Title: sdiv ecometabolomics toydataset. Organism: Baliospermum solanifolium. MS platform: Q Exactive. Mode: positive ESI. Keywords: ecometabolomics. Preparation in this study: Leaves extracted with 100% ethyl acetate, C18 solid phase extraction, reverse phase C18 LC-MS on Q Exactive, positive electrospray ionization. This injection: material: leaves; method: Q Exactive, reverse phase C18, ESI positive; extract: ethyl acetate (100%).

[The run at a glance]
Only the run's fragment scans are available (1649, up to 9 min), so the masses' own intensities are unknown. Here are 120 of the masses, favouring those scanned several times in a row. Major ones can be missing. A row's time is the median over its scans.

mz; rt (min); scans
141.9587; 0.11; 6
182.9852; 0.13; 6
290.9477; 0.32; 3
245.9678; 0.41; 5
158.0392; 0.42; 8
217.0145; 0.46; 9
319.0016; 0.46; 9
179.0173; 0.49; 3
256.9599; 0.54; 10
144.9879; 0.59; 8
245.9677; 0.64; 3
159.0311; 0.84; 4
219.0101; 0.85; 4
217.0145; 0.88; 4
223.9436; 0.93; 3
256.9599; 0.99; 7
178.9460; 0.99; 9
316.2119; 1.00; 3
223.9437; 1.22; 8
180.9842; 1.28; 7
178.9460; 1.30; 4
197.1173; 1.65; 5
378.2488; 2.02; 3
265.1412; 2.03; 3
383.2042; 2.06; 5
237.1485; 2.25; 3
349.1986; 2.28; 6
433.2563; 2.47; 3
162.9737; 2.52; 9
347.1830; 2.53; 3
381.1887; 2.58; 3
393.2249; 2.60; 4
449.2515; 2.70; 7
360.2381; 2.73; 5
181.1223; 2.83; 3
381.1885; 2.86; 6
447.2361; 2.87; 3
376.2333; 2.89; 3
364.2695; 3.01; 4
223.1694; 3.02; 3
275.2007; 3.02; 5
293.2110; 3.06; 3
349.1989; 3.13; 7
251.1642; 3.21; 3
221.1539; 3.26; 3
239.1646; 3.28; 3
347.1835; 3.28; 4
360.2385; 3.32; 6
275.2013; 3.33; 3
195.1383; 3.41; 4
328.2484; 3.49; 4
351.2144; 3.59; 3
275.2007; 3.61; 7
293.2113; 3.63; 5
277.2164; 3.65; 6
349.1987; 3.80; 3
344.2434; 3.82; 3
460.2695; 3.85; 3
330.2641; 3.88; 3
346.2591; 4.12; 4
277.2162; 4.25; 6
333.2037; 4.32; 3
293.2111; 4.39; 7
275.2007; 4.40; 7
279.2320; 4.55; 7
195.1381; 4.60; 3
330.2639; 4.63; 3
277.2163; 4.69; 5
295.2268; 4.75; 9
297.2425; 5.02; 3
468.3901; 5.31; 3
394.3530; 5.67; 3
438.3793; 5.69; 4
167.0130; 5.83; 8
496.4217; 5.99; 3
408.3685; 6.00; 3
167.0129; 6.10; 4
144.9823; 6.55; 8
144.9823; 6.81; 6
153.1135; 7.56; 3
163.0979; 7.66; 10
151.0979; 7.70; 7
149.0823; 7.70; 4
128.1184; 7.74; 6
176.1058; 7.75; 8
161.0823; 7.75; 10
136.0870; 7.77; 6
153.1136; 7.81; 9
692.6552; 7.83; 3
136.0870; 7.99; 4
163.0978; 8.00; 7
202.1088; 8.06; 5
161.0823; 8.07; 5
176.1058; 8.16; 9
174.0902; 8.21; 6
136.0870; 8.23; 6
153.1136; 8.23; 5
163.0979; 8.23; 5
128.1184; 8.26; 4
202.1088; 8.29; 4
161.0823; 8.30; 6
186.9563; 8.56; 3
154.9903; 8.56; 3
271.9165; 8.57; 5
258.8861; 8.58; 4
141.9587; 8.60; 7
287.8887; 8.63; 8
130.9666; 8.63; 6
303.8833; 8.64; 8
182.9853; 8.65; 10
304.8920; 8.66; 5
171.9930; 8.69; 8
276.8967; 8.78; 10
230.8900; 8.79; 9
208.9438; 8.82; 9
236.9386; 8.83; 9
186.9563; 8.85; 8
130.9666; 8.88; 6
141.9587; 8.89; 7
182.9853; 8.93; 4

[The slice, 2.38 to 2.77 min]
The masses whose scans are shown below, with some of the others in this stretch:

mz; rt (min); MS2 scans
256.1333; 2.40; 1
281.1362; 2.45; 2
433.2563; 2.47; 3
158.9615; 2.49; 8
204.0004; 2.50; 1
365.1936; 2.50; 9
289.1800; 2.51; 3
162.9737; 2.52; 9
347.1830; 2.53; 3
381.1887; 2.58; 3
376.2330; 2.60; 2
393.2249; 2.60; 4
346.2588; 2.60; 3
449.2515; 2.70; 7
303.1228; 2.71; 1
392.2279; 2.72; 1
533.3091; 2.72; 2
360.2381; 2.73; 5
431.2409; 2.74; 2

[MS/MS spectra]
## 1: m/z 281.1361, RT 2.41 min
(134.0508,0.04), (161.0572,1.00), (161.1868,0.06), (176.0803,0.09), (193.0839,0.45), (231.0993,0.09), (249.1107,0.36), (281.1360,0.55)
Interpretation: Best ion formula, uncertain: C13H22NaO5+. This ion alone may not settle the call.
Peaks: m/z 161.0572 C8H10NaO2+; m/z 193.0839 C9H14NaO3+ loss of C4H8O2; m/z 249.1107 C12H18NaO4+ loss of CH4O; m/z 281.1360 C13H22NaO5+ (precursor)

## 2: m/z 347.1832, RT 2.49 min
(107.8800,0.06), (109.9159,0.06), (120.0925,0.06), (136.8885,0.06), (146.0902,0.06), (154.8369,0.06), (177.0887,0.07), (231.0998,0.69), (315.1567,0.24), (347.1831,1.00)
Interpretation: Best ion formula, uncertain: C18H28NaO5+. A better scan would help confirm this.
Peaks: m/z 177.0887 C9H14NaO2+; m/z 231.0998 C12H16NaO3+; m/z 315.1567 C17H24NaO4+ loss of CH4O; m/z 347.1831 C18H28NaO5+ (precursor)

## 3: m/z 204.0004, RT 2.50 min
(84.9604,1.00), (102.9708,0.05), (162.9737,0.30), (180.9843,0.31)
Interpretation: Likely inorganic or metal-containing ion.

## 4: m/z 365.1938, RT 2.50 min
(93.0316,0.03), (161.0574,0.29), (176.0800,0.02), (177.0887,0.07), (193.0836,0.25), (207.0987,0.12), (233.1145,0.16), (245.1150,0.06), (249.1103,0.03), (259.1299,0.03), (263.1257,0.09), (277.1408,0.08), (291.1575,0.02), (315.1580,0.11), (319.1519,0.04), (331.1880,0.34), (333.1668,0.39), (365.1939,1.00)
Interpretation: Composition C18H30NaO6+; not identified further. A better scan would help confirm this.

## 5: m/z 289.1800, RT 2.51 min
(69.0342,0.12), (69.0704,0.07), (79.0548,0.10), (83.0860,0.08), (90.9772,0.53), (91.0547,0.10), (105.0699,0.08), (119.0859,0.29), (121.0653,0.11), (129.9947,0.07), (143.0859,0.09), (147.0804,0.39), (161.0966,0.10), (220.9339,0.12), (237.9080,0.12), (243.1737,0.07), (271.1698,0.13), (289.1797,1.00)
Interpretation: Composition C18H25O3+; not identified further.
Peaks: m/z 69.0342 C4H5O+; m/z 69.0704 C5H9+; m/z 79.0548 C6H7+; m/z 83.0860 C6H11+; m/z 91.0547 C7H7+; m/z 105.0699 C8H9+; m/z 119.0859 C9H11+; m/z 121.0653 C8H9O+; m/z 143.0859 C11H11+; m/z 147.0804 C10H11O+; m/z 161.0966 C11H13O+; m/z 271.1698 C18H23O2+ loss of H2O; m/z 289.1797 C18H25O3+ (precursor)

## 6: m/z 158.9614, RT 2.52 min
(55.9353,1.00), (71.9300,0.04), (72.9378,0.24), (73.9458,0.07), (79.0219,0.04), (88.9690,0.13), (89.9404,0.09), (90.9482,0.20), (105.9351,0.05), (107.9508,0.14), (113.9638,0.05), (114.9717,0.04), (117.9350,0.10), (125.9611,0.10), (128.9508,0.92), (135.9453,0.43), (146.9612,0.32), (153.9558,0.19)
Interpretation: Likely salt cluster ion.

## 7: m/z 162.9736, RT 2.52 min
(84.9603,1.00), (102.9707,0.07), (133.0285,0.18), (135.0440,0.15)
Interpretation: Probably not a sample metabolite as such: calcium adduct ion, CaC3H7O3S+.

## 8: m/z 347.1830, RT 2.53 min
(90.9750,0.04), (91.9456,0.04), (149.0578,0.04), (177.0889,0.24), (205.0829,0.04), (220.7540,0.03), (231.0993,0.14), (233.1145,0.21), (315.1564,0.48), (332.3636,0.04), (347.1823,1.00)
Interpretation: Best ion formula, uncertain: C18H28NaO5+. A better scan would help confirm this.

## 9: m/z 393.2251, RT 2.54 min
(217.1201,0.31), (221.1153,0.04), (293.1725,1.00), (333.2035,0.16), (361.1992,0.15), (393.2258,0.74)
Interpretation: Best ion formula, uncertain: C20H34NaO6+.
Peaks: m/z 217.1201 C12H18NaO2+; m/z 221.1153 C11H18NaO3+; m/z 293.1725 C15H26NaO4+; m/z 361.1992 C19H30NaO5+ loss of CH4O; m/z 393.2258 C20H34NaO6+ (precursor)

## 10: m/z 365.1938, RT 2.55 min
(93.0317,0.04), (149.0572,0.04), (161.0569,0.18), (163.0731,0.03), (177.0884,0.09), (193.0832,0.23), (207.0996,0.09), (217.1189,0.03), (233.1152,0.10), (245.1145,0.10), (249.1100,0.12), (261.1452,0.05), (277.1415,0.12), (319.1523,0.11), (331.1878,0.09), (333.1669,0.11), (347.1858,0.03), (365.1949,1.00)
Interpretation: C18H30NaO6+; most likely C18H30O6 as [M+Na]+. No structure assigned. A better scan would help confirm this.
Peaks: m/z 93.0317 C4H6NaO+; m/z 149.0572 C7H10NaO2+; m/z 161.0569 C8H10NaO2+; m/z 163.0731 C8H12NaO2+; m/z 177.0884 C9H14NaO2+; m/z 193.0832 C9H14NaO3+; m/z 207.0996 C10H16NaO3+; m/z 233.1152 C12H18NaO3+; m/z 249.1100 C12H18NaO4+; m/z 277.1415 C14H22NaO4+ loss of C4H8O2; m/z 319.1523 C16H24NaO5+ loss of C2H6O; m/z 365.1949 C18H30NaO6+ (precursor)

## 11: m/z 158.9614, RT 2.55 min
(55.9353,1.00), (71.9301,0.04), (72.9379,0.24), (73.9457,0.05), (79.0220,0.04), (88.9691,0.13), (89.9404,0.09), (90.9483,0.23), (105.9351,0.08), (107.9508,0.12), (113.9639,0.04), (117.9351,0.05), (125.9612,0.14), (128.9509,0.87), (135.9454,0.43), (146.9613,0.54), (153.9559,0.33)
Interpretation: Likely salt cluster ion.

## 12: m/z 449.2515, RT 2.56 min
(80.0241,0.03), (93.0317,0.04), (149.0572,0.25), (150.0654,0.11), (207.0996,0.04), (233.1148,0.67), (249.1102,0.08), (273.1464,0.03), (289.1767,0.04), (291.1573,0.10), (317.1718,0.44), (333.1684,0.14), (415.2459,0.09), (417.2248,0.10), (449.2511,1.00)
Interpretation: Best ion formula, uncertain: C23H38NaO7+. A better scan would help confirm this.
Peaks: m/z 93.0317 C4H6NaO+; m/z 149.0572 C7H10NaO2+; m/z 207.0996 C10H16NaO3+; m/z 233.1148 C12H18NaO3+; m/z 249.1102 C12H18NaO4+; m/z 273.1464 C15H22NaO3+; m/z 291.1573 C15H24NaO4+; m/z 333.1684 C17H26NaO5+; m/z 417.2248 C22H34NaO6+ loss of CH4O; m/z 449.2511 C23H38NaO7+ (precursor)

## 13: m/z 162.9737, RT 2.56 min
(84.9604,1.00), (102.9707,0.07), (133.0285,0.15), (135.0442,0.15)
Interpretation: Probably not a sample metabolite as such: calcium adduct ion, CaC3H7O3S+.

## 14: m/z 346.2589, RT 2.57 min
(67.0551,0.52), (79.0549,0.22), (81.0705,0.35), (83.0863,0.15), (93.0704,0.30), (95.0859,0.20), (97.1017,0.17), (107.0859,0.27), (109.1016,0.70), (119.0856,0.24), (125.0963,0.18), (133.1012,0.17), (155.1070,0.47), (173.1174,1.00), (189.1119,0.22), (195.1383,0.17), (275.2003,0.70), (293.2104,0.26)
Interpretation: C18H36NO5+; most likely C18H32O5 as [M+NH4]+. No structure assigned.
Peaks: m/z 67.0551 C5H7+; m/z 79.0549 C6H7+; m/z 81.0705 C6H9+; m/z 83.0863 C6H11+; m/z 93.0704 C7H9+; m/z 95.0859 C7H11+; m/z 97.1017 C7H13+; m/z 107.0859 C8H11+; m/z 109.1016 C8H13+; m/z 119.0856 C9H11+; m/z 125.0963 C8H13O+; m/z 133.1012 C10H13+; m/z 155.1070 C9H15O2+; m/z 173.1174 C9H17O3+; m/z 189.1119 C9H17O4+

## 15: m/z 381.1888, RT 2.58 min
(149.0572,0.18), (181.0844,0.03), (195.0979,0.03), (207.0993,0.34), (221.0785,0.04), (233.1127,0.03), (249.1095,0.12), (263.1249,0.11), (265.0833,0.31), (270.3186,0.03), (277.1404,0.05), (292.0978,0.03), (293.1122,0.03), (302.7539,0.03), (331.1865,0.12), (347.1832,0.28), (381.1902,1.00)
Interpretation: C18H30NaO7+; most likely C18H30O7 as [M+Na]+. No structure assigned. A better scan would help confirm this.
Peaks: m/z 149.0572 C7H10NaO2+; m/z 181.0844 C8H14NaO3+; m/z 207.0993 C10H16NaO3+; m/z 221.0785 C10H14NaO4+; m/z 249.1095 C12H18NaO4+; m/z 381.1902 C18H30NaO7+ (precursor)

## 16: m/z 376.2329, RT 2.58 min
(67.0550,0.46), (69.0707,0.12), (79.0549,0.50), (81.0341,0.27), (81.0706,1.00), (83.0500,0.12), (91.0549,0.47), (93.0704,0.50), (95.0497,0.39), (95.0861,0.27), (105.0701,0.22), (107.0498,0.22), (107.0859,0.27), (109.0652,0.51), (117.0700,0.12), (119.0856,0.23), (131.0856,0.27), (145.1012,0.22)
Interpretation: Comes out with scan 15, and the two masses fit one molecule, C18H30O7, as [M+Na]+ there and [M+NH4]+ here. The ion is then C18H34NO7+.
Peaks: m/z 67.0550 C5H7+; m/z 69.0707 C5H9+; m/z 79.0549 C6H7+; m/z 81.0341 C5H5O+; m/z 81.0706 C6H9+; m/z 83.0500 C5H7O+; m/z 91.0549 C7H7+; m/z 93.0704 C7H9+; m/z 95.0497 C6H7O+; m/z 95.0861 C7H11+; m/z 105.0701 C8H9+; m/z 107.0498 C7H7O+; m/z 107.0859 C8H11+; m/z 109.0652 C7H9O+; m/z 117.0700 C9H9+; m/z 119.0856 C9H11+; m/z 131.0856 C10H11+; m/z 145.1012 C11H13+

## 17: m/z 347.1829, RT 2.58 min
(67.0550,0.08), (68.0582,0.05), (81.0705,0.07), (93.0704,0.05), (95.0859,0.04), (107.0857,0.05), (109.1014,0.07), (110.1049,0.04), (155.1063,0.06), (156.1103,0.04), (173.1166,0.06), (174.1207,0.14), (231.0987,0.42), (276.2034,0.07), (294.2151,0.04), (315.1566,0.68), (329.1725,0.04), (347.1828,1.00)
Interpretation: C18H28NaO5+; most likely C18H28O5 as [M+Na]+. No structure assigned.

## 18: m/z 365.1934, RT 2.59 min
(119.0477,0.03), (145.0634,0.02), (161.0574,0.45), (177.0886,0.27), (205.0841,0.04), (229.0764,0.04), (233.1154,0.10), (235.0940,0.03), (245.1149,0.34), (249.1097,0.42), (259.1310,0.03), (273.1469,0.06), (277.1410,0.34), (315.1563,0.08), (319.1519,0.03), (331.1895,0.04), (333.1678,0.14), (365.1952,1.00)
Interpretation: C18H30NaO6+; most likely C18H30O6 as [M+Na]+. No structure assigned. A better scan would help confirm this.
Peaks: m/z 119.0477 C6H8NaO+; m/z 145.0634 C8H10NaO+; m/z 161.0574 C8H10NaO2+; m/z 177.0886 C9H14NaO2+; m/z 205.0841 C10H14NaO3+; m/z 233.1154 C12H18NaO3+; m/z 235.0940 C11H16NaO4+; m/z 245.1149 C13H18NaO3+; m/z 249.1097 C12H18NaO4+; m/z 259.1310 C14H20NaO3+; m/z 273.1469 C15H22NaO3+ loss of C3H8O3; m/z 277.1410 C14H22NaO4+ loss of C4H8O2; m/z 319.1519 C16H24NaO5+ loss of C2H6O; m/z 333.1678 C17H26NaO5+ loss of CH4O; m/z 365.1952 C18H30NaO6+ (precursor)

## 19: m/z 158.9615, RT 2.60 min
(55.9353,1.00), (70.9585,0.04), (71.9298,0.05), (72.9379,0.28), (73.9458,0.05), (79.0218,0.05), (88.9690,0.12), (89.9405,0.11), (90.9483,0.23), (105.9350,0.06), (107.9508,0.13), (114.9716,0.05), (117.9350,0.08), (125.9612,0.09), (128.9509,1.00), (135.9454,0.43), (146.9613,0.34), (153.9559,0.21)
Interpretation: Likely salt cluster ion.

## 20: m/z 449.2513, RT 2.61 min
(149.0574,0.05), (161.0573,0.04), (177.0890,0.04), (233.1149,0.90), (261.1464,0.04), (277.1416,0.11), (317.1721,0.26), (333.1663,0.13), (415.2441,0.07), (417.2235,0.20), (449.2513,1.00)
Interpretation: Best ion formula, uncertain: C23H38NaO7+. A better scan would help confirm this.
Peaks: m/z 149.0574 C7H10NaO2+; m/z 161.0573 C8H10NaO2+; m/z 177.0890 C9H14NaO2+; m/z 233.1149 C12H18NaO3+; m/z 261.1464 C14H22NaO3+; m/z 277.1416 C14H22NaO4+; m/z 449.2513 C23H38NaO7+ (precursor)

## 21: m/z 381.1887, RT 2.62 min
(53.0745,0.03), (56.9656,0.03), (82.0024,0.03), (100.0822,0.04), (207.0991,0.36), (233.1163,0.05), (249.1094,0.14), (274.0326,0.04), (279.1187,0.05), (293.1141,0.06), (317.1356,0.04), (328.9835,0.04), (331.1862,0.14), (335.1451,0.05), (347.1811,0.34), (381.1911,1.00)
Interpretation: Composition C18H30NaO7+; not identified further. This ion alone may not settle the call.

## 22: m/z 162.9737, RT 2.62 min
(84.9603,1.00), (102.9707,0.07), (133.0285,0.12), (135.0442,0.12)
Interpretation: Probably not a sample metabolite as such: calcium adduct ion, CaC3H7O3S+.

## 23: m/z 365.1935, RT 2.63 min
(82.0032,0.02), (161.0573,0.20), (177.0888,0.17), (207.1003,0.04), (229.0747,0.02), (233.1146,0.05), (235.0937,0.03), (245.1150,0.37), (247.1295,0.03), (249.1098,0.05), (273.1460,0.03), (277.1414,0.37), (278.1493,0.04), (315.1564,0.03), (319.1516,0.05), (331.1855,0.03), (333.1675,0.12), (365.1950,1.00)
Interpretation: C18H30NaO6+; most likely C18H30O6 as [M+Na]+. No structure assigned. A better scan would help confirm this.
Peaks: m/z 161.0573 C8H10NaO2+; m/z 177.0888 C9H14NaO2+; m/z 207.1003 C10H16NaO3+; m/z 233.1146 C12H18NaO3+; m/z 245.1150 C13H18NaO3+; m/z 249.1098 C12H18NaO4+; m/z 273.1460 C15H22NaO3+ loss of C3H8O3; m/z 277.1414 C14H22NaO4+ loss of C4H8O2; m/z 319.1516 C16H24NaO5+ loss of C2H6O; m/z 333.1675 C17H26NaO5+ loss of CH4O; m/z 365.1950 C18H30NaO6+ (precursor)

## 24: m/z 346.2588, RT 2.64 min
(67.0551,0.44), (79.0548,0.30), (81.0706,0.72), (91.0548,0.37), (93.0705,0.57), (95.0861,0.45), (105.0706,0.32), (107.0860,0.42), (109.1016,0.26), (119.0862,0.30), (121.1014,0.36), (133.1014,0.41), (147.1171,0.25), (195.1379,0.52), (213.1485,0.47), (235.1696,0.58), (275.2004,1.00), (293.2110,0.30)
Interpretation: Composition C18H36NO5+; not identified further.
Peaks: m/z 67.0551 C5H7+; m/z 79.0548 C6H7+; m/z 81.0706 C6H9+; m/z 91.0548 C7H7+; m/z 93.0705 C7H9+; m/z 95.0861 C7H11+; m/z 105.0706 C8H9+; m/z 107.0860 C8H11+; m/z 109.1016 C8H13+; m/z 119.0862 C9H11+; m/z 121.1014 C9H13+; m/z 133.1014 C10H13+; m/z 147.1171 C11H15+; m/z 213.1485 C12H21O3+; m/z 235.1696 C15H23O2+

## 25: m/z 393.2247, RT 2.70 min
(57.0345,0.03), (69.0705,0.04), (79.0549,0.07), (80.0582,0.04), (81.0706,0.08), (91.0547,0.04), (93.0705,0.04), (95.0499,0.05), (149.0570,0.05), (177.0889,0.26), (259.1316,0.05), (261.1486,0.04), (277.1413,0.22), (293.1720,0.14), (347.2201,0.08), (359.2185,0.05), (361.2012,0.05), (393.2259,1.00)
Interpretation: Best ion formula, uncertain: C20H34NaO6+.
Peaks: m/z 57.0345 C3H5O+; m/z 69.0705 C5H9+; m/z 79.0549 C6H7+; m/z 81.0706 C6H9+; m/z 91.0547 C7H7+; m/z 93.0705 C7H9+; m/z 95.0499 C6H7O+; m/z 149.0570 C7H10NaO2+; m/z 177.0889 C9H14NaO2+; m/z 259.1316 C14H20NaO3+; m/z 277.1413 C14H22NaO4+; m/z 347.2201 C19H32NaO4+ loss of CH2O2; m/z 393.2259 C20H34NaO6+ (precursor)

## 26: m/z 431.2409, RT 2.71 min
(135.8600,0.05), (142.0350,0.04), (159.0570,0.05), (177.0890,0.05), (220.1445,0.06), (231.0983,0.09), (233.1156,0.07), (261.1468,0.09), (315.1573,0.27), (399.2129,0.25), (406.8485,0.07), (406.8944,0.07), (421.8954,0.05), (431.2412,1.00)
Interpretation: Best ion formula, uncertain: C23H36NaO6+. This ion alone may not settle the call.

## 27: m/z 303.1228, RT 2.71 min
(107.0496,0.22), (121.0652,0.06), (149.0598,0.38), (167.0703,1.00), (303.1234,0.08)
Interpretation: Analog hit: Epiafzelechin Trimethyl Ether | COc1ccc(C2Oc3cc(OC)cc(OC)c3CC2O)cc1 | [M+H]+ | delta -14.0157 | -CH2. That gives C17H18O5 ([M+H]+). Most simply one CH2 fewer (demethylated form or lower homolog), position undetermined. The link is tentative.
Peaks: m/z 107.0496 C7H7O+; m/z 121.0652 C8H9O+; m/z 149.0598 C9H9O2+; m/z 167.0703 C9H11O3+; m/z 303.1234 C17H19O5+ (precursor)

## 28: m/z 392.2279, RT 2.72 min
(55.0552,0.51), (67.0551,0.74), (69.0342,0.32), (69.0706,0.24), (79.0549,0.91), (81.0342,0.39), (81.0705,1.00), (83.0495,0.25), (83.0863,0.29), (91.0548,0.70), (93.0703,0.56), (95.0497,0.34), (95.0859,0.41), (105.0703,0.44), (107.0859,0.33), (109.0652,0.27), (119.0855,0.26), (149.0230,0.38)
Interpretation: C18H34NO8+; most likely C18H30O8 as [M+NH4]+. No structure assigned.
Peaks: m/z 55.0552 C4H7+; m/z 67.0551 C5H7+; m/z 69.0342 C4H5O+; m/z 69.0706 C5H9+; m/z 79.0549 C6H7+; m/z 81.0342 C5H5O+; m/z 81.0705 C6H9+; m/z 83.0495 C5H7O+; m/z 83.0863 C6H11+; m/z 91.0548 C7H7+; m/z 93.0703 C7H9+; m/z 95.0497 C6H7O+; m/z 95.0859 C7H11+; m/z 105.0703 C8H9+; m/z 107.0859 C8H11+; m/z 109.0652 C7H9O+; m/z 119.0855 C9H11+; m/z 149.0230 C8H5O3+

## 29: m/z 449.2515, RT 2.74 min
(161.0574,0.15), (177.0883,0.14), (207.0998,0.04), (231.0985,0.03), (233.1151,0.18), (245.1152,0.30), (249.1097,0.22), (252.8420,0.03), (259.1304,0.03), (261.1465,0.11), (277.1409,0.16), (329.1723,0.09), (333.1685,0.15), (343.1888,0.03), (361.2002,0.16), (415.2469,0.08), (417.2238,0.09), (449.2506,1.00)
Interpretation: Best ion formula, uncertain: C23H38NaO7+.
Peaks: m/z 161.0574 C8H10NaO2+; m/z 177.0883 C9H14NaO2+; m/z 207.0998 C10H16NaO3+; m/z 233.1151 C12H18NaO3+; m/z 245.1152 C13H18NaO3+; m/z 249.1097 C12H18NaO4+; m/z 259.1304 C14H20NaO3+; m/z 261.1465 C14H22NaO3+; m/z 277.1409 C14H22NaO4+; m/z 333.1685 C17H26NaO5+; m/z 343.1888 C19H28NaO4+; m/z 361.2002 C19H30NaO5+ loss of C4H8O2; m/z 449.2506 C23H38NaO7+ (precursor)

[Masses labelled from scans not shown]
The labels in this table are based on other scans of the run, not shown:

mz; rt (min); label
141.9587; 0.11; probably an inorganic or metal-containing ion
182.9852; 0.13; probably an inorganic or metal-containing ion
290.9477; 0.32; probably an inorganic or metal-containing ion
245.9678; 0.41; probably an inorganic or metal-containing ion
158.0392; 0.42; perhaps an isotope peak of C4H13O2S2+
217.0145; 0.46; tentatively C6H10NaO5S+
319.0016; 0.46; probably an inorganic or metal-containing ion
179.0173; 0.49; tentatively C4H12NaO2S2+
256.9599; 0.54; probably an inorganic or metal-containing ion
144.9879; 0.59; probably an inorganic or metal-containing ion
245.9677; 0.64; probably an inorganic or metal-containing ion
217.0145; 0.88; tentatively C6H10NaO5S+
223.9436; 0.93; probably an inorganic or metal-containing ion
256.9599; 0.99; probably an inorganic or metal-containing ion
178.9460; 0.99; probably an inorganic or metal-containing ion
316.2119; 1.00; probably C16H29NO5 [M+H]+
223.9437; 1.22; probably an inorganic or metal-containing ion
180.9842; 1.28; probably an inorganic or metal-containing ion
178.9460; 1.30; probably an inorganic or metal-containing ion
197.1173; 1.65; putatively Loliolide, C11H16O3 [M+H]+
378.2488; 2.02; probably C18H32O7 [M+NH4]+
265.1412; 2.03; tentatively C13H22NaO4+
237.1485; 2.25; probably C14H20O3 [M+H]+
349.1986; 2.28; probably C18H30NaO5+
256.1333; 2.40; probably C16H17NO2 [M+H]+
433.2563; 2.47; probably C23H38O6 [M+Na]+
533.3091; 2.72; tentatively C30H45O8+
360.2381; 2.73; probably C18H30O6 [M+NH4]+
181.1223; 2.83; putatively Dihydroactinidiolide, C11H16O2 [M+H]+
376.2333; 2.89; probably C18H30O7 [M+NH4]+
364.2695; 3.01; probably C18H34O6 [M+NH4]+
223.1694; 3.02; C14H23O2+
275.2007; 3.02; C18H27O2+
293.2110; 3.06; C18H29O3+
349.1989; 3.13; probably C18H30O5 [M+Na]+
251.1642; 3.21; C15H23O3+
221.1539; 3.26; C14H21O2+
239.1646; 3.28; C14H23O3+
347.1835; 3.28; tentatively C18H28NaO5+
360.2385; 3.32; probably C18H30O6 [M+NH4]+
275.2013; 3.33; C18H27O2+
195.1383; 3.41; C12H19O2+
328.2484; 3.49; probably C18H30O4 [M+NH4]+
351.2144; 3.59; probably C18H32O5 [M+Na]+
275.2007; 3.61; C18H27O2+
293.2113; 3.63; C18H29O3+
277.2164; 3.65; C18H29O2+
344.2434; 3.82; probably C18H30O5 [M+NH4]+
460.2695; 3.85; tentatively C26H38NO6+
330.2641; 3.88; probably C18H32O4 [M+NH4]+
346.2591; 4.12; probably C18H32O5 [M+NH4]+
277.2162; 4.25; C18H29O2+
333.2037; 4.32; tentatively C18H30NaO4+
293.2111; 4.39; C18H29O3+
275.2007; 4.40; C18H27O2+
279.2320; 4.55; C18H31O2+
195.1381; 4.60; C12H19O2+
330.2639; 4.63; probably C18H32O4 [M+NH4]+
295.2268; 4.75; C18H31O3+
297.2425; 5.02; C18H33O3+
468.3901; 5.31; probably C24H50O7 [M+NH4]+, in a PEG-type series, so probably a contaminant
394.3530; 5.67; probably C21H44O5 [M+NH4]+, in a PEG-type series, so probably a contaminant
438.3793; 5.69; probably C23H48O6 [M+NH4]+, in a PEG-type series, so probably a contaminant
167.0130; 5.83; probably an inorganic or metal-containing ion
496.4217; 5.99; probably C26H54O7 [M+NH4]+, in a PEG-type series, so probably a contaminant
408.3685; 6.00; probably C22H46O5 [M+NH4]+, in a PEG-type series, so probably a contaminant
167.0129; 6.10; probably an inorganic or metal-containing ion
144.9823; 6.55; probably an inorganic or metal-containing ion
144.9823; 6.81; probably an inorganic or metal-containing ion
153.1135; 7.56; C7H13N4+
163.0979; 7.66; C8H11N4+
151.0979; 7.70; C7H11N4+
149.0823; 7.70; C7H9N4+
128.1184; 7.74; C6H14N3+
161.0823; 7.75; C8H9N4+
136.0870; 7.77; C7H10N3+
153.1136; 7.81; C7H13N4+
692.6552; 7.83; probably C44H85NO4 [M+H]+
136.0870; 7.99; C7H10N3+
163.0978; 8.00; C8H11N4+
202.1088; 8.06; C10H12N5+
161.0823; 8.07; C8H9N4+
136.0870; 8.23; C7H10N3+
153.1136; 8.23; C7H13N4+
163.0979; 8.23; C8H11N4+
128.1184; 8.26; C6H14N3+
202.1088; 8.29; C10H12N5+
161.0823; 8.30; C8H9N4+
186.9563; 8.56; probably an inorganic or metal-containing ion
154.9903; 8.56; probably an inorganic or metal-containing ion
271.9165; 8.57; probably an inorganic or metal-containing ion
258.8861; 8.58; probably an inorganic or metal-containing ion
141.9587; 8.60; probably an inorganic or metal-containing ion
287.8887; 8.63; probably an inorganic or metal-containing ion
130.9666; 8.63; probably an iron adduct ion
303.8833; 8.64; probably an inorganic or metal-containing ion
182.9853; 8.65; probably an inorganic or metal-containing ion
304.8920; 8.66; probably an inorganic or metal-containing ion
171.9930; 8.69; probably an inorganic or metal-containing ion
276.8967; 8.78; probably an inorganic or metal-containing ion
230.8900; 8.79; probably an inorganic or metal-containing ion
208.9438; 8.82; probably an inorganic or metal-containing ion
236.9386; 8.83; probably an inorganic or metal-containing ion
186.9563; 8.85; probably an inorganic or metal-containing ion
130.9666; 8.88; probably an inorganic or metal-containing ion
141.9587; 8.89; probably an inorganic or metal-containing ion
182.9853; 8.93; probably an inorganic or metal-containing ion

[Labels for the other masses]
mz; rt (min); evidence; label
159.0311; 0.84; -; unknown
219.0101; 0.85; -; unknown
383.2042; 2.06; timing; probably [M+Na]+ of the molecule that gives 378.2488 (C18H32O7)
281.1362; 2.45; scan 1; tentatively C13H22NaO5+
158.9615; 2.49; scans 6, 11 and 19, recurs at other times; probably a salt cluster ion (perhaps background, or a peak's tail)
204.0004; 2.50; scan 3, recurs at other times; probably an inorganic or metal-containing ion (perhaps background, or a peak's tail)
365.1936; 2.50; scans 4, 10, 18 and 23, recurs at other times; probably C18H30O6 [M+Na]+ (perhaps background, or a peak's tail)
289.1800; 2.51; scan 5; C18H25O3+
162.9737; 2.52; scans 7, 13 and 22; probably a calcium adduct ion
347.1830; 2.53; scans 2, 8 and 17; probably C18H28O5 [M+Na]+
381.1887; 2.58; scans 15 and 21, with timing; probably [M+Na]+ of the molecule that gives 376.2330 (C18H30O7)
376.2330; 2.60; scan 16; probably C18H30O7 [M+NH4]+
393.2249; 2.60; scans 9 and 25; tentatively C20H34NaO6+
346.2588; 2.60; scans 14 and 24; probably C18H32O5 [M+NH4]+
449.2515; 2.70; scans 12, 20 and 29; tentatively C23H38NaO7+
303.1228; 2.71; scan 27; probably C17H18O5 [M+H]+
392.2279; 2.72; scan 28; probably C18H30O8 [M+NH4]+
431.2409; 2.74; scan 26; tentatively C23H36NaO6+
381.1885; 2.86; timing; probably [M+Na]+ of the molecule that gives 376.2333 (C18H30O7)
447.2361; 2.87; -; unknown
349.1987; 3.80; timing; probably [M+Na]+ of the molecule that gives 344.2434 (C18H30O5)
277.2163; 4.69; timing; probably [M+H-2H2O]+ of the molecule that gives 330.2639 (C18H32O4)
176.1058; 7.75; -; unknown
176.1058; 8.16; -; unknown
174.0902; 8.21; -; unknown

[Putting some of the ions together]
- At 2.02 min, 2 masses probably come from one molecule, C18H32O7: 378.2488 [M+NH4]+ and 383.2042 [M+Na]+.
- At 2.60 min, 2 masses probably come from one molecule, C18H30O7: 376.2330 [M+NH4]+ and 381.1887 [M+Na]+.
- At 2.89 min, 2 masses probably come from one molecule, C18H30O7: 376.2333 [M+NH4]+ and 381.1885 [M+Na]+.
- At 3.82 min, 2 masses probably come from one molecule, C18H30O5: 344.2434 [M+NH4]+ and 349.1987 [M+Na]+.
- At 4.63 min, 2 masses probably come from one molecule, C18H32O4: 330.2639 [M+NH4]+ and 277.2163 [M+H-2H2O]+.